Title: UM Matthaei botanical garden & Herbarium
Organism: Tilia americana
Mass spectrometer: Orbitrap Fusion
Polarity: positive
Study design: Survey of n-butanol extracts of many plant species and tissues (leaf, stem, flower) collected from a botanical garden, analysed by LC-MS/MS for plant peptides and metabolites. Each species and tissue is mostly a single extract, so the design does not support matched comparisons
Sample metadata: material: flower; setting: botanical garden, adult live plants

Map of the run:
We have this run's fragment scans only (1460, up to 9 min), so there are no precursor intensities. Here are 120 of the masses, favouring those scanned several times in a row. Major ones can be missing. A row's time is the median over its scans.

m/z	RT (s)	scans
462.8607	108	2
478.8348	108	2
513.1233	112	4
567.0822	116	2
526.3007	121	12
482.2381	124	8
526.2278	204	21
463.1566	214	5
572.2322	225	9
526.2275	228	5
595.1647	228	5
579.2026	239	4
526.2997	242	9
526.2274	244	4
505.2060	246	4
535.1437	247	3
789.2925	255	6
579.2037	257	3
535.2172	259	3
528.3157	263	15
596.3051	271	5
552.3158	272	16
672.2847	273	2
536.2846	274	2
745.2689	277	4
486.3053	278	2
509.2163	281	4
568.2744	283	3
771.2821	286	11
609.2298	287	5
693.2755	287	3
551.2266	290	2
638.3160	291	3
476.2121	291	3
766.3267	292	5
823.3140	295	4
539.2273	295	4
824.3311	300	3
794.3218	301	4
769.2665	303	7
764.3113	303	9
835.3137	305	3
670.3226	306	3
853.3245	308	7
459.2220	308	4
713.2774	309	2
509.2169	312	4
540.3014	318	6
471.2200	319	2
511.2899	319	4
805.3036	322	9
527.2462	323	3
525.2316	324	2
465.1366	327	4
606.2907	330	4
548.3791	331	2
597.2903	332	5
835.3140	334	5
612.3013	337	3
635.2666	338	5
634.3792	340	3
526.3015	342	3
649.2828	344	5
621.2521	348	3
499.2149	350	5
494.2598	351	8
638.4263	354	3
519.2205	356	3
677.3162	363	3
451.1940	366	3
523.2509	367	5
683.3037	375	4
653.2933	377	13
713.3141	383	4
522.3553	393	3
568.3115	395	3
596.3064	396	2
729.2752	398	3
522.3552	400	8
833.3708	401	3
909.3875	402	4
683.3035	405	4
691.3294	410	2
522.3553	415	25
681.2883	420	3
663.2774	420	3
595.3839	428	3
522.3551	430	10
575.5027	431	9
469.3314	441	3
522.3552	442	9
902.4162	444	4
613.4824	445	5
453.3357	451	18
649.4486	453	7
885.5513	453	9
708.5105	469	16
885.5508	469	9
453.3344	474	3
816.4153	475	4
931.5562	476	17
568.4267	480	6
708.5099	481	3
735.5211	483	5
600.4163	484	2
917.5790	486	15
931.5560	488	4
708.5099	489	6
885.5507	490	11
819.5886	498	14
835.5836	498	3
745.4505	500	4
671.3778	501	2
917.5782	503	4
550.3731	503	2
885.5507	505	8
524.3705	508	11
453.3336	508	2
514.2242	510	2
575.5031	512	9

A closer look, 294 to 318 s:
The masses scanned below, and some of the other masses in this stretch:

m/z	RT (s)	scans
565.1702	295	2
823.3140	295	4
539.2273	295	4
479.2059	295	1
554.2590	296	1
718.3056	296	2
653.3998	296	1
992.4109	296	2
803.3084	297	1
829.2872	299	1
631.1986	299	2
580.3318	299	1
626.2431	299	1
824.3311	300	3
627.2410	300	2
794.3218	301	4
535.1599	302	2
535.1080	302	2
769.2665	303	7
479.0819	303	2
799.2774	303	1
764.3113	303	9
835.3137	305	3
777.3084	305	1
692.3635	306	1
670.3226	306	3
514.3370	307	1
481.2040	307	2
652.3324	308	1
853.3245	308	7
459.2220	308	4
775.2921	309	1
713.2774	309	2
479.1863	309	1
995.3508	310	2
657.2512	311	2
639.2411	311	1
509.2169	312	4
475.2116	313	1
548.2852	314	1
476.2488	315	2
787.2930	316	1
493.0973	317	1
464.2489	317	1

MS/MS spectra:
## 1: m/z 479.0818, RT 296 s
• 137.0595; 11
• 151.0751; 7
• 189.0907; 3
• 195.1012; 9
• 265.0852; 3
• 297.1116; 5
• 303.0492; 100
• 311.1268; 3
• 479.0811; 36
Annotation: Composition C21H19O13+; not identified further. Likely class: Flavonoids.
Annotated peaks:
m/z 479.0811 C21H19O13+ (precursor)
m/z 303.0492 C15H11O7+
m/z 151.0751 C9H11O2+
m/z 137.0595 C8H9O2+

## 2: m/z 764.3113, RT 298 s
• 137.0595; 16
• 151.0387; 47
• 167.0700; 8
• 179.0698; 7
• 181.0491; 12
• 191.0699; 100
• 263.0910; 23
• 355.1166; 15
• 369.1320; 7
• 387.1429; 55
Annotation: [M+NH4]+ of C37H46O16; a weak lead is COc1cc(C2OC(c3cc(OC)c(OC(CO)C(O)c4ccc(OC5OC(CO)C(O)C(O)C5O)c(OC)c4)c(OC)c3)C3COCC23)ccc1O or something close to it. Likely class: Lignan glycosides.
Annotated peaks:
m/z 387.1429 C21H23O7+
m/z 369.1320 C21H21O6+
m/z 355.1166 C20H19O6+
m/z 263.0910 C14H15O5+
m/z 191.0699 C11H11O3+
m/z 181.0491 C9H9O4+
m/z 179.0698 C10H11O3+
m/z 167.0700 C9H11O3+
m/z 151.0387 C8H7O3+
m/z 137.0595 C8H9O2+

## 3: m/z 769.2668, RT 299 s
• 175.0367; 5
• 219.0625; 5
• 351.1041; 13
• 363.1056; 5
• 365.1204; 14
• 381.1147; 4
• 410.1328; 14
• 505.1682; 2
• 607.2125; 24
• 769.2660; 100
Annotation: Appears at about the same time as scan 2, and the two masses fit one molecule, C37H46O16, as [M+NH4]+ there and [M+Na]+ here. That would make the ion C37H46NaO16+.
Annotated peaks:
m/z 769.2660 C37H46NaO16+ (precursor)
m/z 607.2125 C31H36NaO11+
m/z 505.1682 C23H30NaO11+
m/z 410.1328 C21H23NaO7+•
m/z 381.1147 C16H22NaO9+
m/z 365.1204 C16H22NaO8+
m/z 363.1056 C16H20NaO8+
m/z 351.1041 C15H20NaO8+
m/z 219.0625 C10H12NaO4+
m/z 175.0367 C8H8NaO3+
Structure candidates for C37H46O16 [M+Na]+, most likely first:
COc1cc(C2OCC3C(c4cc(OC)c(OC(CO)C(O)c5ccc(OC6OC(CO)C(O)C(O)C6O)c(OC)c5)c(OC)c4)OCC23)ccc1O (in silico) (14%)
COc1cc(C2OC(c3cc(OC)c(OC(CO)C(O)c4ccc(OC5OC(CO)C(O)C(O)C5O)c(OC)c4)c(OC)c3)C3COCC23)ccc1O (4%)
other (82%)

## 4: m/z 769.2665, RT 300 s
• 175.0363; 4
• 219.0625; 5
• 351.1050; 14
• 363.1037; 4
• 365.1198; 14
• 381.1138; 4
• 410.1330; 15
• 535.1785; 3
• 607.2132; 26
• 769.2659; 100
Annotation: Comes out with scan 2, and together they fit one molecule, C37H46O16, as [M+NH4]+ there and [M+Na]+ here. The ion is then C37H46NaO16+.
Annotated peaks:
m/z 769.2659 C37H46NaO16+ (precursor)
m/z 607.2132 C31H36NaO11+
m/z 535.1785 C24H32NaO12+
m/z 410.1330 C21H23NaO7+•
m/z 381.1138 C25H17O4+
m/z 365.1198 C16H22NaO8+
m/z 351.1050 C15H20NaO8+
m/z 219.0625 C10H12NaO4+
m/z 175.0363 C8H8NaO3+
Structure candidates for C37H46O16 [M+Na]+, most likely first:
COc1cc(C2OCC3C(c4cc(OC)c(OC(CO)C(O)c5ccc(OC6OC(CO)C(O)C(O)C6O)c(OC)c5)c(OC)c4)OCC23)ccc1O (in silico) (14%)
COc1cc(C2OC(c3cc(OC)c(OC(CO)C(O)c4ccc(OC5OC(CO)C(O)C(O)C5O)c(OC)c4)c(OC)c3)C3COCC23)ccc1O (4%)
other (82%)

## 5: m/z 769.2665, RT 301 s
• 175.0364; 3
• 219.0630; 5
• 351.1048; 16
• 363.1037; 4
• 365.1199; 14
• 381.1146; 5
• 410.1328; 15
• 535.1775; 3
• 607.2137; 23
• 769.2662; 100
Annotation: Elutes with scan 2, and together they fit one molecule, C37H46O16, as [M+NH4]+ there and [M+Na]+ here. That would make the ion C37H46NaO16+.
Annotated peaks:
m/z 769.2662 C37H46NaO16+ (precursor)
m/z 607.2137 C31H36NaO11+
m/z 535.1775 C24H32NaO12+
m/z 410.1328 C21H23NaO7+•
m/z 381.1146 C16H22NaO9+
m/z 365.1199 C16H22NaO8+
m/z 351.1048 C15H20NaO8+
m/z 219.0630 C10H12NaO4+
m/z 175.0364 C8H8NaO3+
Structure candidates for C37H46O16 [M+Na]+, most likely first:
COc1cc(C2OCC3C(c4cc(OC)c(OC(CO)C(O)c5ccc(OC6OC(CO)C(O)C(O)C6O)c(OC)c5)c(OC)c4)OCC23)ccc1O (in silico) (14%)
COc1cc(C2OC(c3cc(OC)c(OC(CO)C(O)c4ccc(OC5OC(CO)C(O)C(O)C5O)c(OC)c4)c(OC)c3)C3COCC23)ccc1O (4%)
other (82%)

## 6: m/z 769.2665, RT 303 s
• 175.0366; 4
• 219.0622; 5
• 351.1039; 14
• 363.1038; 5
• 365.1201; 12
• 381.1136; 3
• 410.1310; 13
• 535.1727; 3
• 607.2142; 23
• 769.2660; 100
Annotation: Elutes with scan 2, and together they fit one molecule, C37H46O16, as [M+NH4]+ there and [M+Na]+ here. That would make the ion C37H46NaO16+.
Annotated peaks:
m/z 769.2660 C37H46NaO16+ (precursor)
m/z 607.2142 C31H36NaO11+
m/z 410.1310 C30H18O2+•
m/z 381.1136 C25H17O4+
m/z 365.1201 C16H22NaO8+
m/z 351.1039 C15H20NaO8+
m/z 219.0622 C10H12NaO4+
m/z 175.0366 C8H8NaO3+
Structure candidates for C37H46O16 [M+Na]+, most likely first:
COc1cc(C2OCC3C(c4cc(OC)c(OC(CO)C(O)c5ccc(OC6OC(CO)C(O)C(O)C6O)c(OC)c5)c(OC)c4)OCC23)ccc1O (in silico) (14%)
COc1cc(C2OC(c3cc(OC)c(OC(CO)C(O)c4ccc(OC5OC(CO)C(O)C(O)C5O)c(OC)c4)c(OC)c3)C3COCC23)ccc1O (4%)
other (82%)

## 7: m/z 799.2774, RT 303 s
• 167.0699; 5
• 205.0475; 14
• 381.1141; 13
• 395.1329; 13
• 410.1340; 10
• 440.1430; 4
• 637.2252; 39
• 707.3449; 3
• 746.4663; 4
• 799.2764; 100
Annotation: Ion C38H48NaO17+, likely [M+Na]+ of C38H48O17; structure open.
Annotated peaks:
m/z 799.2764 C38H48NaO17+ (precursor)
m/z 637.2252 C32H38NaO12+
m/z 410.1340 C21H23NaO7+•
m/z 205.0475 C9H10NaO4+
m/z 167.0699 C9H11O3+
Structure candidates for C38H48O17 [M+Na]+, most likely first:
COc1cc(C2Oc3c(OC)cc(C=CCO)cc3C2CO)cc(OC)c1OC(CO)C(O)c1cc(OC)c(OC2OC(CO)C(O)C(O)C2O)c(OC)c1 (in silico) (6%)
COc1cc(C2OCC3C(c4cc(OC)c(OC(CO)C(O)c5cc(OC)c(OC6OC(CO)C(O)C(O)C6O)c(OC)c5)c(OC)c4)OCC23)ccc1O (in silico) (5%)
other (89%)

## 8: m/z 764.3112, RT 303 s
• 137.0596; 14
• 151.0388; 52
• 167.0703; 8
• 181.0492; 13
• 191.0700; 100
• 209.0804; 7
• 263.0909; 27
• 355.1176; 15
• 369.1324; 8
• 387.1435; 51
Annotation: [M+NH4]+ of C37H46O16; a weak lead is COc1cc(C2OC(c3cc(OC)c(OC(CO)C(O)c4ccc(OC5OC(CO)C(O)C(O)C5O)c(OC)c4)c(OC)c3)C3COCC23)ccc1O or something close to it. Likely class: Lignan glycosides.
Annotated peaks:
m/z 387.1435 C21H23O7+
m/z 369.1324 C21H21O6+
m/z 355.1176 C20H19O6+
m/z 263.0909 C14H15O5+
m/z 209.0804 C11H13O4+
m/z 191.0700 C11H11O3+
m/z 181.0492 C9H9O4+
m/z 167.0703 C9H11O3+
m/z 151.0388 C8H7O3+
m/z 137.0596 C8H9O2+

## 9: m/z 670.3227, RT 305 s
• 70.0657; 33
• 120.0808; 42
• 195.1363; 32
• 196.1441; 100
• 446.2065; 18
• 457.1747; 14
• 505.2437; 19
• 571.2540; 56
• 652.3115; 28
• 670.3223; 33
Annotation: Ion C37H44N5O7+, likely [M+H]+ of C37H43N5O7; structure open. Likely class: Carboxylic acids and derivatives.
Annotated peaks:
m/z 670.3223 C37H44N5O7+ (precursor)
m/z 652.3115 C37H42N5O6+ (loss of H2O)
m/z 571.2540 C32H35N4O6+ (loss of C5H9NO)
m/z 505.2437 C28H33N4O5+
m/z 446.2065 C26H28N3O4+
m/z 196.1441 C10H18N3O+
m/z 195.1363 C10H17N3O+•
m/z 120.0808 C8H10N+
m/z 70.0657 C4H8N+

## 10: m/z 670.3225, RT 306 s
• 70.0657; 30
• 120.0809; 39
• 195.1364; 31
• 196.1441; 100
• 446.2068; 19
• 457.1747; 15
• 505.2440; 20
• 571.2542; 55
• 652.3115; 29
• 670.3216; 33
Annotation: Ion C37H44N5O7+, likely [M+H]+ of C37H43N5O7; structure open. Likely class: Carboxylic acids and derivatives.
Annotated peaks:
m/z 670.3216 C37H44N5O7+ (precursor)
m/z 652.3115 C37H42N5O6+ (loss of H2O)
m/z 571.2542 C32H35N4O6+ (loss of C5H9NO)
m/z 505.2440 C28H33N4O5+
m/z 446.2068 C26H28N3O4+
m/z 196.1441 C10H18N3O+
m/z 195.1364 C10H17N3O+•
m/z 120.0809 C8H10N+
m/z 70.0657 C4H8N+

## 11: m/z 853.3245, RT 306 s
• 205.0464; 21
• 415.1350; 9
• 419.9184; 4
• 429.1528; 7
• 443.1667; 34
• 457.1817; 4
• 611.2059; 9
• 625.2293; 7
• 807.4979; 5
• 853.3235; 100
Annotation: Ion formula probably C39H58KO18+. Another ion of the same compound would help confirm this.
Annotated peaks:
m/z 853.3235 C39H58KO18+ (precursor)
m/z 625.2293 C28H42KO13+
m/z 205.0464 C6H14KO5+

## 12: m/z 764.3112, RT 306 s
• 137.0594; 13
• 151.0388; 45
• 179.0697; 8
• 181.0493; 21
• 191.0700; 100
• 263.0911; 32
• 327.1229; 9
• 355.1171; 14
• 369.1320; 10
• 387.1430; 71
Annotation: [M+NH4]+ of C37H46O16; a weak lead is COc1cc(C2OC(c3cc(OC)c(OC(CO)C(O)c4ccc(OC5OC(CO)C(O)C(O)C5O)c(OC)c4)c(OC)c3)C3COCC23)ccc1O or something close to it. Likely class: Lignan glycosides.
Annotated peaks:
m/z 387.1430 C21H23O7+
m/z 369.1320 C21H21O6+
m/z 355.1171 C20H19O6+
m/z 327.1229 C19H19O5+
m/z 263.0911 C14H15O5+
m/z 191.0700 C11H11O3+
m/z 181.0493 C9H9O4+
m/z 179.0697 C10H11O3+
m/z 151.0388 C8H7O3+
m/z 137.0594 C8H9O2+

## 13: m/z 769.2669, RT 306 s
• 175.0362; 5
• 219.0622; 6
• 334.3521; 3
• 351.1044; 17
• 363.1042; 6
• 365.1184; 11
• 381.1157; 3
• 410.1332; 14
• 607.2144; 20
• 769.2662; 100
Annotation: Appears at about the same time as scan 2, and the two masses fit one molecule, C37H46O16, as [M+NH4]+ there and [M+Na]+ here. That would make the ion C37H46NaO16+.
Annotated peaks:
m/z 769.2662 C37H46NaO16+ (precursor)
m/z 607.2144 C31H36NaO11+
m/z 410.1332 C21H23NaO7+•
m/z 381.1157 C16H22NaO9+
m/z 365.1184 C25H17O3+
m/z 363.1042 C16H20NaO8+
m/z 351.1044 C15H20NaO8+
m/z 219.0622 C10H12NaO4+
m/z 175.0362 C8H8NaO3+
Structure candidates for C37H46O16 [M+Na]+, most likely first:
COc1cc(C2OCC3C(c4cc(OC)c(OC(CO)C(O)c5ccc(OC6OC(CO)C(O)C(O)C6O)c(OC)c5)c(OC)c4)OCC23)ccc1O (in silico) (14%)
COc1cc(C2OC(c3cc(OC)c(OC(CO)C(O)c4ccc(OC5OC(CO)C(O)C(O)C5O)c(OC)c4)c(OC)c3)C3COCC23)ccc1O (4%)
other (82%)

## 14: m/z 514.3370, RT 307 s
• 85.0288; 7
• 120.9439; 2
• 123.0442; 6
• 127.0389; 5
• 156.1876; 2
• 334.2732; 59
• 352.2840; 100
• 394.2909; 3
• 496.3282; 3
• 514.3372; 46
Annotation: Ion formula probably C27H48NO8+.
Annotated peaks:
m/z 514.3372 C27H48NO8+ (precursor)
m/z 352.2840 C21H38NO3+
m/z 334.2732 C21H36NO2+
m/z 127.0389 C6H7O3+
m/z 123.0442 C7H7O2+
m/z 85.0288 C4H5O2+

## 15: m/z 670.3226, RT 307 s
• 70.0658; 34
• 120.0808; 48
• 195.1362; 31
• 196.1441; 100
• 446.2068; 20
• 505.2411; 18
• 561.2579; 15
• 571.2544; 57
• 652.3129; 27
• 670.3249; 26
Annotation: Ion C37H44N5O7+, likely [M+H]+ of C37H43N5O7; structure open. Likely class: Carboxylic acids and derivatives.
Annotated peaks:
m/z 670.3249 C37H44N5O7+ (precursor)
m/z 652.3129 C37H42N5O6+ (loss of H2O)
m/z 571.2544 C32H35N4O6+ (loss of C5H9NO)
m/z 561.2579 C32H37N2O7+
m/z 505.2411 C35H29N4+
m/z 446.2068 C26H28N3O4+
m/z 196.1441 C10H18N3O+
m/z 195.1362 C10H17N3O+•
m/z 120.0808 C8H10N+
m/z 70.0658 C4H8N+

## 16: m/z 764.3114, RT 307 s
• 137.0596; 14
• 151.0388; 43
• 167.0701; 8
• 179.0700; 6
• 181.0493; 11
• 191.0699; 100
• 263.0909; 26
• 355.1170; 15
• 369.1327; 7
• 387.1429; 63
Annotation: [M+NH4]+ of C37H46O16; a weak lead is COc1cc(C2OC(c3cc(OC)c(OC(CO)C(O)c4ccc(OC5OC(CO)C(O)C(O)C5O)c(OC)c4)c(OC)c3)C3COCC23)ccc1O or something close to it. Likely class: Lignan glycosides.
Annotated peaks:
m/z 387.1429 C21H23O7+
m/z 369.1327 C21H21O6+
m/z 355.1170 C20H19O6+
m/z 263.0909 C14H15O5+
m/z 191.0699 C11H11O3+
m/z 181.0493 C9H9O4+
m/z 179.0700 C10H11O3+
m/z 167.0701 C9H11O3+
m/z 151.0388 C8H7O3+
m/z 137.0596 C8H9O2+

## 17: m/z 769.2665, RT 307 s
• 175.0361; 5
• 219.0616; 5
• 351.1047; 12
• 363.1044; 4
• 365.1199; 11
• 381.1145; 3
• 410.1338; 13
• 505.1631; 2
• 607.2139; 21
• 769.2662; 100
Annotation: Elutes with scan 2, and together they fit one molecule, C37H46O16, as [M+NH4]+ there and [M+Na]+ here. The ion is then C37H46NaO16+.
Annotated peaks:
m/z 769.2662 C37H46NaO16+ (precursor)
m/z 607.2139 C31H36NaO11+
m/z 410.1338 C21H23NaO7+•
m/z 365.1199 C16H22NaO8+
m/z 363.1044 C16H20NaO8+
m/z 351.1047 C15H20NaO8+
m/z 175.0361 C8H8NaO3+
Structure candidates for C37H46O16 [M+Na]+, most likely first:
COc1cc(C2OCC3C(c4cc(OC)c(OC(CO)C(O)c5ccc(OC6OC(CO)C(O)C(O)C6O)c(OC)c5)c(OC)c4)OCC23)ccc1O (in silico) (14%)
COc1cc(C2OC(c3cc(OC)c(OC(CO)C(O)c4ccc(OC5OC(CO)C(O)C(O)C5O)c(OC)c4)c(OC)c3)C3COCC23)ccc1O (4%)
other (82%)

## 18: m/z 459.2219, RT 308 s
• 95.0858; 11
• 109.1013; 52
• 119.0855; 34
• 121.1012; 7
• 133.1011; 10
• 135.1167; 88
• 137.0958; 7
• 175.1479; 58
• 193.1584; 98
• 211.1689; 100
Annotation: [M+H]+ of C22H34O10; a weak lead is CC1=CC(=O)CC(C)(C)C1CCC(C)OC1OC(COC(=O)CC(=O)O)C(O)C(O)C1O or something close to it. Likely class: Fatty Acyls.
Annotated peaks:
m/z 211.1689 C13H23O2+
m/z 193.1584 C13H21O+
m/z 175.1479 C13H19+
m/z 137.0958 C9H13O+
m/z 135.1167 C10H15+
m/z 133.1011 C10H13+
m/z 121.1012 C9H13+
m/z 119.0855 C9H11+
m/z 109.1013 C8H13+
m/z 95.0858 C7H11+

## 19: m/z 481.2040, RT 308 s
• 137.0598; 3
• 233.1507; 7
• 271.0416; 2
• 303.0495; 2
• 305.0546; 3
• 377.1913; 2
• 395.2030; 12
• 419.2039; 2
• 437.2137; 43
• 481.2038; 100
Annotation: Appears at about the same time as scan 18, and together they fit one molecule, C22H34O10, as [M+H]+ there and [M+Na]+ here. That would make the ion C22H34NaO10+.
Annotated peaks:
m/z 481.2038 C22H34NaO10+ (precursor)
m/z 437.2137 C21H34NaO8+ (loss of CO2)
m/z 419.2039 C21H32NaO7+ (loss of CH2O3)
m/z 395.2030 C19H32NaO7+ (loss of C3H2O3)
m/z 271.0416 C9H12NaO8+
m/z 233.1507 C13H22NaO2+
m/z 137.0598 C8H9O2+
Structure candidates for C22H34O10 [M+Na]+, most likely first:
CC1=CC(=O)CC(C)(C)C1CCC(C)OC1OC(COC(=O)CC(=O)O)C(O)C(O)C1O (35%)
other (65%)

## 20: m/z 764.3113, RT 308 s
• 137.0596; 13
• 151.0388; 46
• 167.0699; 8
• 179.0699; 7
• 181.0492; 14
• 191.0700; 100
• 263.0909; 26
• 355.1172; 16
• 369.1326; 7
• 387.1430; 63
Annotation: [M+NH4]+ of C37H46O16; a weak lead is COc1cc(C2OC(c3cc(OC)c(OC(CO)C(O)c4ccc(OC5OC(CO)C(O)C(O)C5O)c(OC)c4)c(OC)c3)C3COCC23)ccc1O or something close to it. Likely class: Lignan glycosides.
Annotated peaks:
m/z 387.1430 C21H23O7+
m/z 369.1326 C21H21O6+
m/z 355.1172 C20H19O6+
m/z 263.0909 C14H15O5+
m/z 191.0700 C11H11O3+
m/z 181.0492 C9H9O4+
m/z 179.0699 C10H11O3+
m/z 167.0699 C9H11O3+
m/z 151.0388 C8H7O3+
m/z 137.0596 C8H9O2+

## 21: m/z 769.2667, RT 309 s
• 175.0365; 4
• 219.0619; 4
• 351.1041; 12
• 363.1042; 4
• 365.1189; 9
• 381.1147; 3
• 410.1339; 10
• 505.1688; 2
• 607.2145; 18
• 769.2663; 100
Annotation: Appears at about the same time as scan 2, and together they fit one molecule, C37H46O16, as [M+NH4]+ there and [M+Na]+ here. That would make the ion C37H46NaO16+.
Annotated peaks:
m/z 769.2663 C37H46NaO16+ (precursor)
m/z 607.2145 C31H36NaO11+
m/z 410.1339 C21H23NaO7+•
m/z 381.1147 C16H22NaO9+
m/z 365.1189 C25H17O3+
m/z 363.1042 C16H20NaO8+
m/z 351.1041 C15H20NaO8+
m/z 219.0619 C10H12NaO4+
m/z 175.0365 C8H8NaO3+
Structure candidates for C37H46O16 [M+Na]+, most likely first:
COc1cc(C2OCC3C(c4cc(OC)c(OC(CO)C(O)c5ccc(OC6OC(CO)C(O)C(O)C6O)c(OC)c5)c(OC)c4)OCC23)ccc1O (in silico) (14%)
COc1cc(C2OC(c3cc(OC)c(OC(CO)C(O)c4ccc(OC5OC(CO)C(O)C(O)C5O)c(OC)c4)c(OC)c3)C3COCC23)ccc1O (4%)
other (82%)

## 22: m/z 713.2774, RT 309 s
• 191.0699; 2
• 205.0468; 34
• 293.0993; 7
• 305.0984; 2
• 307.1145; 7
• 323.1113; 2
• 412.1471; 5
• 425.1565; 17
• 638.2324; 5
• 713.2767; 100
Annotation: Ion C35H46NaO14+, likely [M+Na]+ of C35H46O14; structure open.
Annotated peaks:
m/z 713.2767 C35H46NaO14+ (precursor)
m/z 638.2324 C32H39NaO12+•
m/z 425.1565 C22H26NaO7+
m/z 307.1145 C14H20NaO6+
m/z 305.0984 C14H18NaO6+
m/z 293.0993 C13H18NaO6+
m/z 205.0468 C9H10NaO4+
m/z 191.0699 C11H11O3+

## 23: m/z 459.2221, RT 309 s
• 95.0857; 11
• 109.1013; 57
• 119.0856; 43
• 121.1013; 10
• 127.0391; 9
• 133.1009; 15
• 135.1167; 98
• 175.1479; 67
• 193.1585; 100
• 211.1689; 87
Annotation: [M+H]+ of C22H34O10; a weak lead is CC1=CC(=O)CC(C)(C)C1CCC(C)OC1OC(COC(=O)CC(=O)O)C(O)C(O)C1O or something close to it. Likely class: Fatty Acyls.
Annotated peaks:
m/z 211.1689 C13H23O2+
m/z 193.1585 C13H21O+
m/z 175.1479 C13H19+
m/z 135.1167 C10H15+
m/z 133.1009 C10H13+
m/z 127.0391 C6H7O3+
m/z 121.1013 C9H13+
m/z 119.0856 C9H11+
m/z 109.1013 C8H13+
m/z 95.0857 C7H11+

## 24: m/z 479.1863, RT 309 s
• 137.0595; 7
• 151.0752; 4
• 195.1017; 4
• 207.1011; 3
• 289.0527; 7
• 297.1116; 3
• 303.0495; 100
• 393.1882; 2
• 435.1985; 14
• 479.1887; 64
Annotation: Ion C22H32NaO10+, likely [M+Na]+ of C22H32O10; structure open.

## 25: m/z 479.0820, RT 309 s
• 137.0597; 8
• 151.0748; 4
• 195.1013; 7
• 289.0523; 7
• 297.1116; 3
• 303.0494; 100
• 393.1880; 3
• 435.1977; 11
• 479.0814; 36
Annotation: Composition C21H19O13+; not identified further. Likely class: Flavonoids.
Annotated peaks:
m/z 479.0814 C21H19O13+ (precursor)
m/z 303.0494 C15H11O7+
m/z 151.0748 C9H11O2+
m/z 137.0597 C8H9O2+

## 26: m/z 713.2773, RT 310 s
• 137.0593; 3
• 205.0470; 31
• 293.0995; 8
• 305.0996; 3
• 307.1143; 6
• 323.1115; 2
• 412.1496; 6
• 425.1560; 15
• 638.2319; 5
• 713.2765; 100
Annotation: Ion C35H46NaO14+, likely [M+Na]+ of C35H46O14; structure open.
Annotated peaks:
m/z 713.2765 C35H46NaO14+ (precursor)
m/z 638.2319 C32H39NaO12+•
m/z 425.1560 C22H26NaO7+
m/z 412.1496 C21H25NaO7+•
m/z 307.1143 C14H20NaO6+
m/z 305.0996 C14H18NaO6+
m/z 293.0995 C13H18NaO6+
m/z 205.0470 C9H10NaO4+
m/z 137.0593 C8H9O2+

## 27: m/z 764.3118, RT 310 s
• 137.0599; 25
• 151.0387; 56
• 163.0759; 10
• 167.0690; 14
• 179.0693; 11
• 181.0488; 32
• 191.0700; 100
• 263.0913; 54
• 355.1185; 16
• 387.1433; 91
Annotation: [M+NH4]+ of C37H46O16; a weak lead is COc1cc(C2OC(c3cc(OC)c(OC(CO)C(O)c4ccc(OC5OC(CO)C(O)C(O)C5O)c(OC)c4)c(OC)c3)C3COCC23)ccc1O or something close to it. Likely class: Lignan glycosides.
Annotated peaks:
m/z 387.1433 C21H23O7+
m/z 355.1185 C20H19O6+
m/z 263.0913 C14H15O5+
m/z 191.0700 C11H11O3+
m/z 181.0488 C9H9O4+
m/z 163.0759 C10H11O2+
m/z 151.0387 C8H7O3+
m/z 137.0599 C8H9O2+

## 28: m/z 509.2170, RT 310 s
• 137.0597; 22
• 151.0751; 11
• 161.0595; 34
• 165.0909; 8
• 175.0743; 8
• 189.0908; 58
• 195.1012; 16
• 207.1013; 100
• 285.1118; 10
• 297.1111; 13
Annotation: Ion C29H33O8+, likely [M+H]+ of C29H32O8; structure open.
Annotated peaks:
m/z 297.1111 C18H17O4+
m/z 285.1118 C17H17O4+
m/z 207.1013 C12H15O3+
m/z 195.1012 C11H15O3+
m/z 189.0908 C12H13O2+
m/z 165.0909 C10H13O2+
m/z 161.0595 C10H9O2+
m/z 151.0751 C9H11O2+
m/z 137.0597 C8H9O2+

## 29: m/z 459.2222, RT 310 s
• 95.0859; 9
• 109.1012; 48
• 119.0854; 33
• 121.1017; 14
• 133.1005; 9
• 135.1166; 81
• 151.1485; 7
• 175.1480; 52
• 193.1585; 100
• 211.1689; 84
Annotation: [M+H]+ of C22H34O10; a weak lead is CC1=CC(=O)CC(C)(C)C1CCC(C)OC1OC(COC(=O)CC(=O)O)C(O)C(O)C1O or something close to it. Likely class: Fatty Acyls.
Annotated peaks:
m/z 211.1689 C13H23O2+
m/z 193.1585 C13H21O+
m/z 175.1480 C13H19+
m/z 151.1485 C11H19+
m/z 135.1166 C10H15+
m/z 133.1005 C10H13+
m/z 121.1017 C9H13+
m/z 119.0854 C9H11+
m/z 109.1012 C8H13+
m/z 95.0859 C7H11+

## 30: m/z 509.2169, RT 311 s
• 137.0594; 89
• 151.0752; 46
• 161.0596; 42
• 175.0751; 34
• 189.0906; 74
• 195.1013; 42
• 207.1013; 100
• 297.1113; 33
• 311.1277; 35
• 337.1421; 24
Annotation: Ion C29H33O8+, likely [M+H]+ of C29H32O8; structure open.
Annotated peaks:
m/z 337.1421 C21H21O4+
m/z 311.1277 C19H19O4+
m/z 297.1113 C18H17O4+
m/z 207.1013 C12H15O3+
m/z 195.1013 C11H15O3+
m/z 189.0906 C12H13O2+
m/z 175.0751 C11H11O2+
m/z 161.0596 C10H9O2+
m/z 151.0752 C9H11O2+
m/z 137.0594 C8H9O2+

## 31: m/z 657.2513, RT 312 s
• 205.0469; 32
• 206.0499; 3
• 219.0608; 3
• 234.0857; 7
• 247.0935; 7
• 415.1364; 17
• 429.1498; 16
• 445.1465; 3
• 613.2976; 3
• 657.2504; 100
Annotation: Ion C32H42NaO13+, likely [M+Na]+ of C32H42O13; structure open.
Annotated peaks:
m/z 657.2504 C32H42NaO13+ (precursor)
m/z 445.1465 C21H26NaO9+
m/z 415.1364 C20H24NaO8+
m/z 247.0935 C12H16NaO4+
m/z 234.0857 C11H15NaO4+•
m/z 205.0469 C9H10NaO4+
Structure candidates for C32H42O13 [M+Na]+, most likely first:
COc1cc(C(O)C(CO)Oc2c(OC)cc(C(O)C(CO)Oc3c(OC)cc(CCCO)cc3OC)cc2OC)ccc1O (in silico) (13%)
other (87%)

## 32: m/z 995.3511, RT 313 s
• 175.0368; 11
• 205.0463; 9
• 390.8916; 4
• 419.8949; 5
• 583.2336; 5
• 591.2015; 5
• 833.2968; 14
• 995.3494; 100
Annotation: Ion C48H60NaO21+, likely [M+Na]+ of C48H60O21; structure open. This scan alone may not settle the call.
Annotated peaks:
m/z 995.3494 C48H60NaO21+ (precursor)
m/z 833.2968 C42H50NaO16+
m/z 205.0463 C9H10NaO4+
m/z 175.0368 C8H8NaO3+

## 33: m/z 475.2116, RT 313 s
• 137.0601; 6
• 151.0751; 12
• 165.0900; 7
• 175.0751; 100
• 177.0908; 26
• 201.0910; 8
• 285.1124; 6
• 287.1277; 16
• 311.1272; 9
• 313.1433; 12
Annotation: Ion formula probably C29H31O6+.
Annotated peaks:
m/z 313.1433 C19H21O4+
m/z 311.1272 C19H19O4+
m/z 287.1277 C17H19O4+
m/z 285.1124 C17H17O4+
m/z 201.0910 C13H13O2+
m/z 177.0908 C11H13O2+
m/z 175.0751 C11H11O2+
m/z 151.0751 C9H11O2+
m/z 137.0601 C8H9O2+

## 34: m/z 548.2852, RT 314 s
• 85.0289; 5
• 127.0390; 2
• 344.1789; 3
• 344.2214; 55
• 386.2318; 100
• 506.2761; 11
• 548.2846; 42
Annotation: Mass differences fit C2H2O to 506.2761, C6H10O5 to 386.2318. Tentative formulas, best first: C29H42NO9+, score 0.75. If C29H42NO9+: fragments: 506.2761 C27H40NO8+, 386.2318 C23H32NO4+, 344.2214 C21H30NO3+, 85.0289 C4H5O2+.

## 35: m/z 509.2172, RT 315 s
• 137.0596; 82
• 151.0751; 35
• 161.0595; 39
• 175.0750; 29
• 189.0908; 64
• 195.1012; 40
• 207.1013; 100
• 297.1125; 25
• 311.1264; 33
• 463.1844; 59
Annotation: Ion C29H33O8+, likely [M+H]+ of C29H32O8; structure open.
Annotated peaks:
m/z 297.1125 C18H17O4+
m/z 207.1013 C12H15O3+
m/z 195.1012 C11H15O3+
m/z 189.0908 C12H13O2+
m/z 175.0750 C11H11O2+
m/z 161.0595 C10H9O2+
m/z 151.0751 C9H11O2+
m/z 137.0596 C8H9O2+

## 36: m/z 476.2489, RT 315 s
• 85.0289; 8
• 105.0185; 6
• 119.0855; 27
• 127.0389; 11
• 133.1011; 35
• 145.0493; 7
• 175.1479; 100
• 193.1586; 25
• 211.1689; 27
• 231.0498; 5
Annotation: Ion C22H38NO10+, likely [M+NH4]+ of C22H34O10; structure open.
Annotated peaks:
m/z 231.0498 C9H11O7+
m/z 211.1689 C13H23O2+
m/z 193.1586 C13H21O+
m/z 175.1479 C13H19+
m/z 145.0493 C6H9O4+
m/z 133.1011 C10H13+
m/z 127.0389 C6H7O3+
m/z 119.0855 C9H11+
m/z 105.0185 C3H5O4+
m/z 85.0289 C4H5O2+
Structure candidates for C22H34O10 [M+NH4]+, most likely first:
CC1=CC(=O)CC(C)(C)C1CCC(C)OC1OC(COC(=O)CC(=O)O)C(O)C(O)C1O (38%)
CC(=O)CCC1=C(C)CC(OC2OC(COC(=O)CC(=O)O)C(O)C(O)C2O)CC1(C)C (in silico) (4%)
other (58%)

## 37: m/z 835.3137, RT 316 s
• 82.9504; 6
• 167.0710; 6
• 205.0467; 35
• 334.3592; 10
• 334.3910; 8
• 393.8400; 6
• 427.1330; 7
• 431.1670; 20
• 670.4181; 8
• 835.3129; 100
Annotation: Ion formula probably C42H52NaO16+. Another ion of the same compound would help confirm this.
Annotated peaks:
m/z 835.3129 C42H52NaO16+ (precursor)
m/z 431.1670 C21H28NaO8+
m/z 205.0467 C9H10NaO4+
m/z 167.0710 C9H11O3+

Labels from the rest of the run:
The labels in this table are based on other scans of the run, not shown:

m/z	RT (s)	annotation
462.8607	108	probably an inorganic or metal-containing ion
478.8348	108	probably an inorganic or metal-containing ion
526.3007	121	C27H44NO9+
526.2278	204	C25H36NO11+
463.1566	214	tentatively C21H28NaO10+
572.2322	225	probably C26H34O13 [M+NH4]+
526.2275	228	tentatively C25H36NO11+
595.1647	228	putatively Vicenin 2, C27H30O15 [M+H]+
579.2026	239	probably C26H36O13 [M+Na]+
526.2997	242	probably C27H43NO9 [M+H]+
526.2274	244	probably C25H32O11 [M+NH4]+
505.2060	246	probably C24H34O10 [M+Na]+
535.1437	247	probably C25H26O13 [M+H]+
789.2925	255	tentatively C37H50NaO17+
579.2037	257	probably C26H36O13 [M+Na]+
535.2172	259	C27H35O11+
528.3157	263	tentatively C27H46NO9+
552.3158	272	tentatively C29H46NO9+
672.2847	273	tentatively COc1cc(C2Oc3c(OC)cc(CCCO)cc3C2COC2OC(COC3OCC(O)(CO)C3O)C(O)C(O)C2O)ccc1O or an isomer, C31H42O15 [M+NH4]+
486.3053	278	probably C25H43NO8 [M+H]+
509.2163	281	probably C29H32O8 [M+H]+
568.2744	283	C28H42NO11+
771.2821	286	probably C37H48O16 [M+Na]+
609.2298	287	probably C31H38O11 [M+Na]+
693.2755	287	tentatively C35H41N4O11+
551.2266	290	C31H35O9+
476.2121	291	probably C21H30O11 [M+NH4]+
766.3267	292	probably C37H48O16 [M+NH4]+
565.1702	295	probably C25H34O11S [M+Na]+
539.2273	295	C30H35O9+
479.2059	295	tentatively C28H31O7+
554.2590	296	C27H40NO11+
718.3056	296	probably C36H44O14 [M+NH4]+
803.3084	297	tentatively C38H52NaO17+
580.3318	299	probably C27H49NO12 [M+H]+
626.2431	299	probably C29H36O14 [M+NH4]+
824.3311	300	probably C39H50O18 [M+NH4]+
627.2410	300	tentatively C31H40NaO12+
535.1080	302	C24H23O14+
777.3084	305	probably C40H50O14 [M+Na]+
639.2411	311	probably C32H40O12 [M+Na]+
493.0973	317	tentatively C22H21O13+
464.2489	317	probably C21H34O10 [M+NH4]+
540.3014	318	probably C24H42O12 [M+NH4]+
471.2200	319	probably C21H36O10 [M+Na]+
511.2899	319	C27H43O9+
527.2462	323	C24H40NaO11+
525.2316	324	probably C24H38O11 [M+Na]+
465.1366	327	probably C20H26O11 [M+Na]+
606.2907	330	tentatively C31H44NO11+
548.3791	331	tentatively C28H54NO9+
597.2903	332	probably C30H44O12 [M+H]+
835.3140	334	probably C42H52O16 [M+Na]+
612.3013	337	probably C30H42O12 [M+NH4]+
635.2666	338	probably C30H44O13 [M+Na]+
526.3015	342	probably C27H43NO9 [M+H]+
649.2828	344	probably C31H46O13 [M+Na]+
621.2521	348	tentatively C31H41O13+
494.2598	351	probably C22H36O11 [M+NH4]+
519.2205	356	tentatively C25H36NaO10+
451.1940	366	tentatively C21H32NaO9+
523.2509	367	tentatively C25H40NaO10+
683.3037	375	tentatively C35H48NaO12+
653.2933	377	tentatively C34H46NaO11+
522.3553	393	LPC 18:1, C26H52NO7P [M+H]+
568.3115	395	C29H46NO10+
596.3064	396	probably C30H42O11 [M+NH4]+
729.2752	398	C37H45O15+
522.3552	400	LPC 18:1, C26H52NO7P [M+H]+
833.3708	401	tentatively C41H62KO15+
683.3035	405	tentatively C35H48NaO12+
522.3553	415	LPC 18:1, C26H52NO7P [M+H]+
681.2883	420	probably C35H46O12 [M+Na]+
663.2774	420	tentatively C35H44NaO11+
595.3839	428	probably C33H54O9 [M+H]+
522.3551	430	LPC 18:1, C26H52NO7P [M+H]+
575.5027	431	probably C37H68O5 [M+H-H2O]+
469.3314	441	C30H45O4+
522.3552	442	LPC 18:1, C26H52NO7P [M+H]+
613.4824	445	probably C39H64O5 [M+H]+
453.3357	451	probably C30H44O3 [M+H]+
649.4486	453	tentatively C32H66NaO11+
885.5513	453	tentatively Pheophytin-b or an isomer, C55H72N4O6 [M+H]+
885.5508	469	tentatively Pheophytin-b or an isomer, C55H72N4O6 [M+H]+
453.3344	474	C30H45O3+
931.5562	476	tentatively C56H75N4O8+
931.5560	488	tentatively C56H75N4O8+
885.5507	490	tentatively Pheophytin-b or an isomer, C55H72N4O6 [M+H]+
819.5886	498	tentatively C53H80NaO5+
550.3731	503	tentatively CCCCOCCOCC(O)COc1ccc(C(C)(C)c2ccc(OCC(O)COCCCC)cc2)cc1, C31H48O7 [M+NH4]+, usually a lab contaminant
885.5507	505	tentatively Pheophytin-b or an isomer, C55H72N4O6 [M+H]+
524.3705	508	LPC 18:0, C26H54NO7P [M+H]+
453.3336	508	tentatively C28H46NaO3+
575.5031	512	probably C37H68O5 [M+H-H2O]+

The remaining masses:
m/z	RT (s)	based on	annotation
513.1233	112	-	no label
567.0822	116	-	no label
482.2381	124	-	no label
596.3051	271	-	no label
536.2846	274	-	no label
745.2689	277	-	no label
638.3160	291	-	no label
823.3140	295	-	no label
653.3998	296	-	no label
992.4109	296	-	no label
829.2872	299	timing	probably [M+Na]+ of the molecule that gives 824.3311 (C39H50O18)
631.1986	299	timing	probably [M+Na]+ of the molecule that gives 626.2431 (C29H36O14)
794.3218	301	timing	probably [M+NH4]+ of the molecule that gives 799.2774 (C38H48O17)
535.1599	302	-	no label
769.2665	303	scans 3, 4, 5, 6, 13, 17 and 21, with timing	probably [M+Na]+ of the molecule that gives 764.3113 (C37H46O16)
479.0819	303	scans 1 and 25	C21H19O13+
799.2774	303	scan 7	probably C38H48O17 [M+Na]+
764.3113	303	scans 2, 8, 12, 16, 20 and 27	tentatively COc1cc(C2OC(c3cc(OC)c(OC(CO)C(O)c4ccc(OC5OC(CO)C(O)C(O)C5O)c(OC)c4)c(OC)c3)C3COCC23)ccc1O or an isomer, C37H46O16 [M+NH4]+
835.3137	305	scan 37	tentatively C42H52NaO16+
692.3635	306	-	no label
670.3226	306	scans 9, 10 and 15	probably C37H43N5O7 [M+H]+
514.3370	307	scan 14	tentatively C27H48NO8+
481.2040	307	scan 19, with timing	probably [M+Na]+ of the molecule that gives 459.2220 (C22H34O10)
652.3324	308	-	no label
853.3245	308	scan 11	tentatively C39H58KO18+
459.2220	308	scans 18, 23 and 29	tentatively CC1=CC(=O)CC(C)(C)C1CCC(C)OC1OC(COC(=O)CC(=O)O)C(O)C(O)C1O or an isomer, C22H34O10 [M+H]+
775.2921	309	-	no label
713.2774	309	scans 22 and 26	probably C35H46O14 [M+Na]+
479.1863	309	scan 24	probably C22H32O10 [M+Na]+
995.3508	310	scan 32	probably C48H60O21 [M+Na]+
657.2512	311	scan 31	probably C32H42O13 [M+Na]+
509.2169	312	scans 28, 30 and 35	probably C29H32O8 [M+H]+
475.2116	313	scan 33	tentatively C29H31O6+
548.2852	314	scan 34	no label
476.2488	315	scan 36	probably C22H34O10 [M+NH4]+
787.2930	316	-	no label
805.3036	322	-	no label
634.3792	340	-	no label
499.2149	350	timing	probably [M+Na]+ of the molecule that gives 494.2598 (C22H36O11)
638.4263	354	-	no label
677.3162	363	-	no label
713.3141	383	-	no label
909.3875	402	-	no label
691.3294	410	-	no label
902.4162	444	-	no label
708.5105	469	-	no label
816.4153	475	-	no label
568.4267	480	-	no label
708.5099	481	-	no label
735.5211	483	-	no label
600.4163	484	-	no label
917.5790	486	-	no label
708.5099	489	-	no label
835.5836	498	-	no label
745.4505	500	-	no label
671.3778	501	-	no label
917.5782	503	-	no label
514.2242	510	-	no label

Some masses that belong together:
- At 299 s, 2 masses probably come from one molecule, C29H36O14: 626.2431 [M+NH4]+ and 631.1986 [M+Na]+.
- At 300 s, 2 masses probably come from one molecule, C39H50O18: 824.3311 [M+NH4]+ and 829.2872 [M+Na]+.
- At 303 s, 2 masses probably come from one molecule, C38H48O17: 799.2774 [M+Na]+ and 794.3218 [M+NH4]+.
- At 303 s, 2 masses probably come from one molecule, tentatively COc1cc(C2OC(c3cc(OC)c(OC(CO)C(O)c4ccc(OC5OC(CO)C(O)C(O)C5O)c(OC)c4)c(OC)c3)C3COCC23)ccc1O or an isomer (C37H46O16): 764.3113 [M+NH4]+ and 769.2665 [M+Na]+.
- At 308 s, 2 masses probably come from one molecule, tentatively CC1=CC(=O)CC(C)(C)C1CCC(C)OC1OC(COC(=O)CC(=O)O)C(O)C(O)C1O or an isomer (C22H34O10): 459.2220 [M+H]+ and 481.2040 [M+Na]+.
- At 351 s, 2 masses probably come from one molecule, C22H36O11: 494.2598 [M+NH4]+ and 499.2149 [M+Na]+.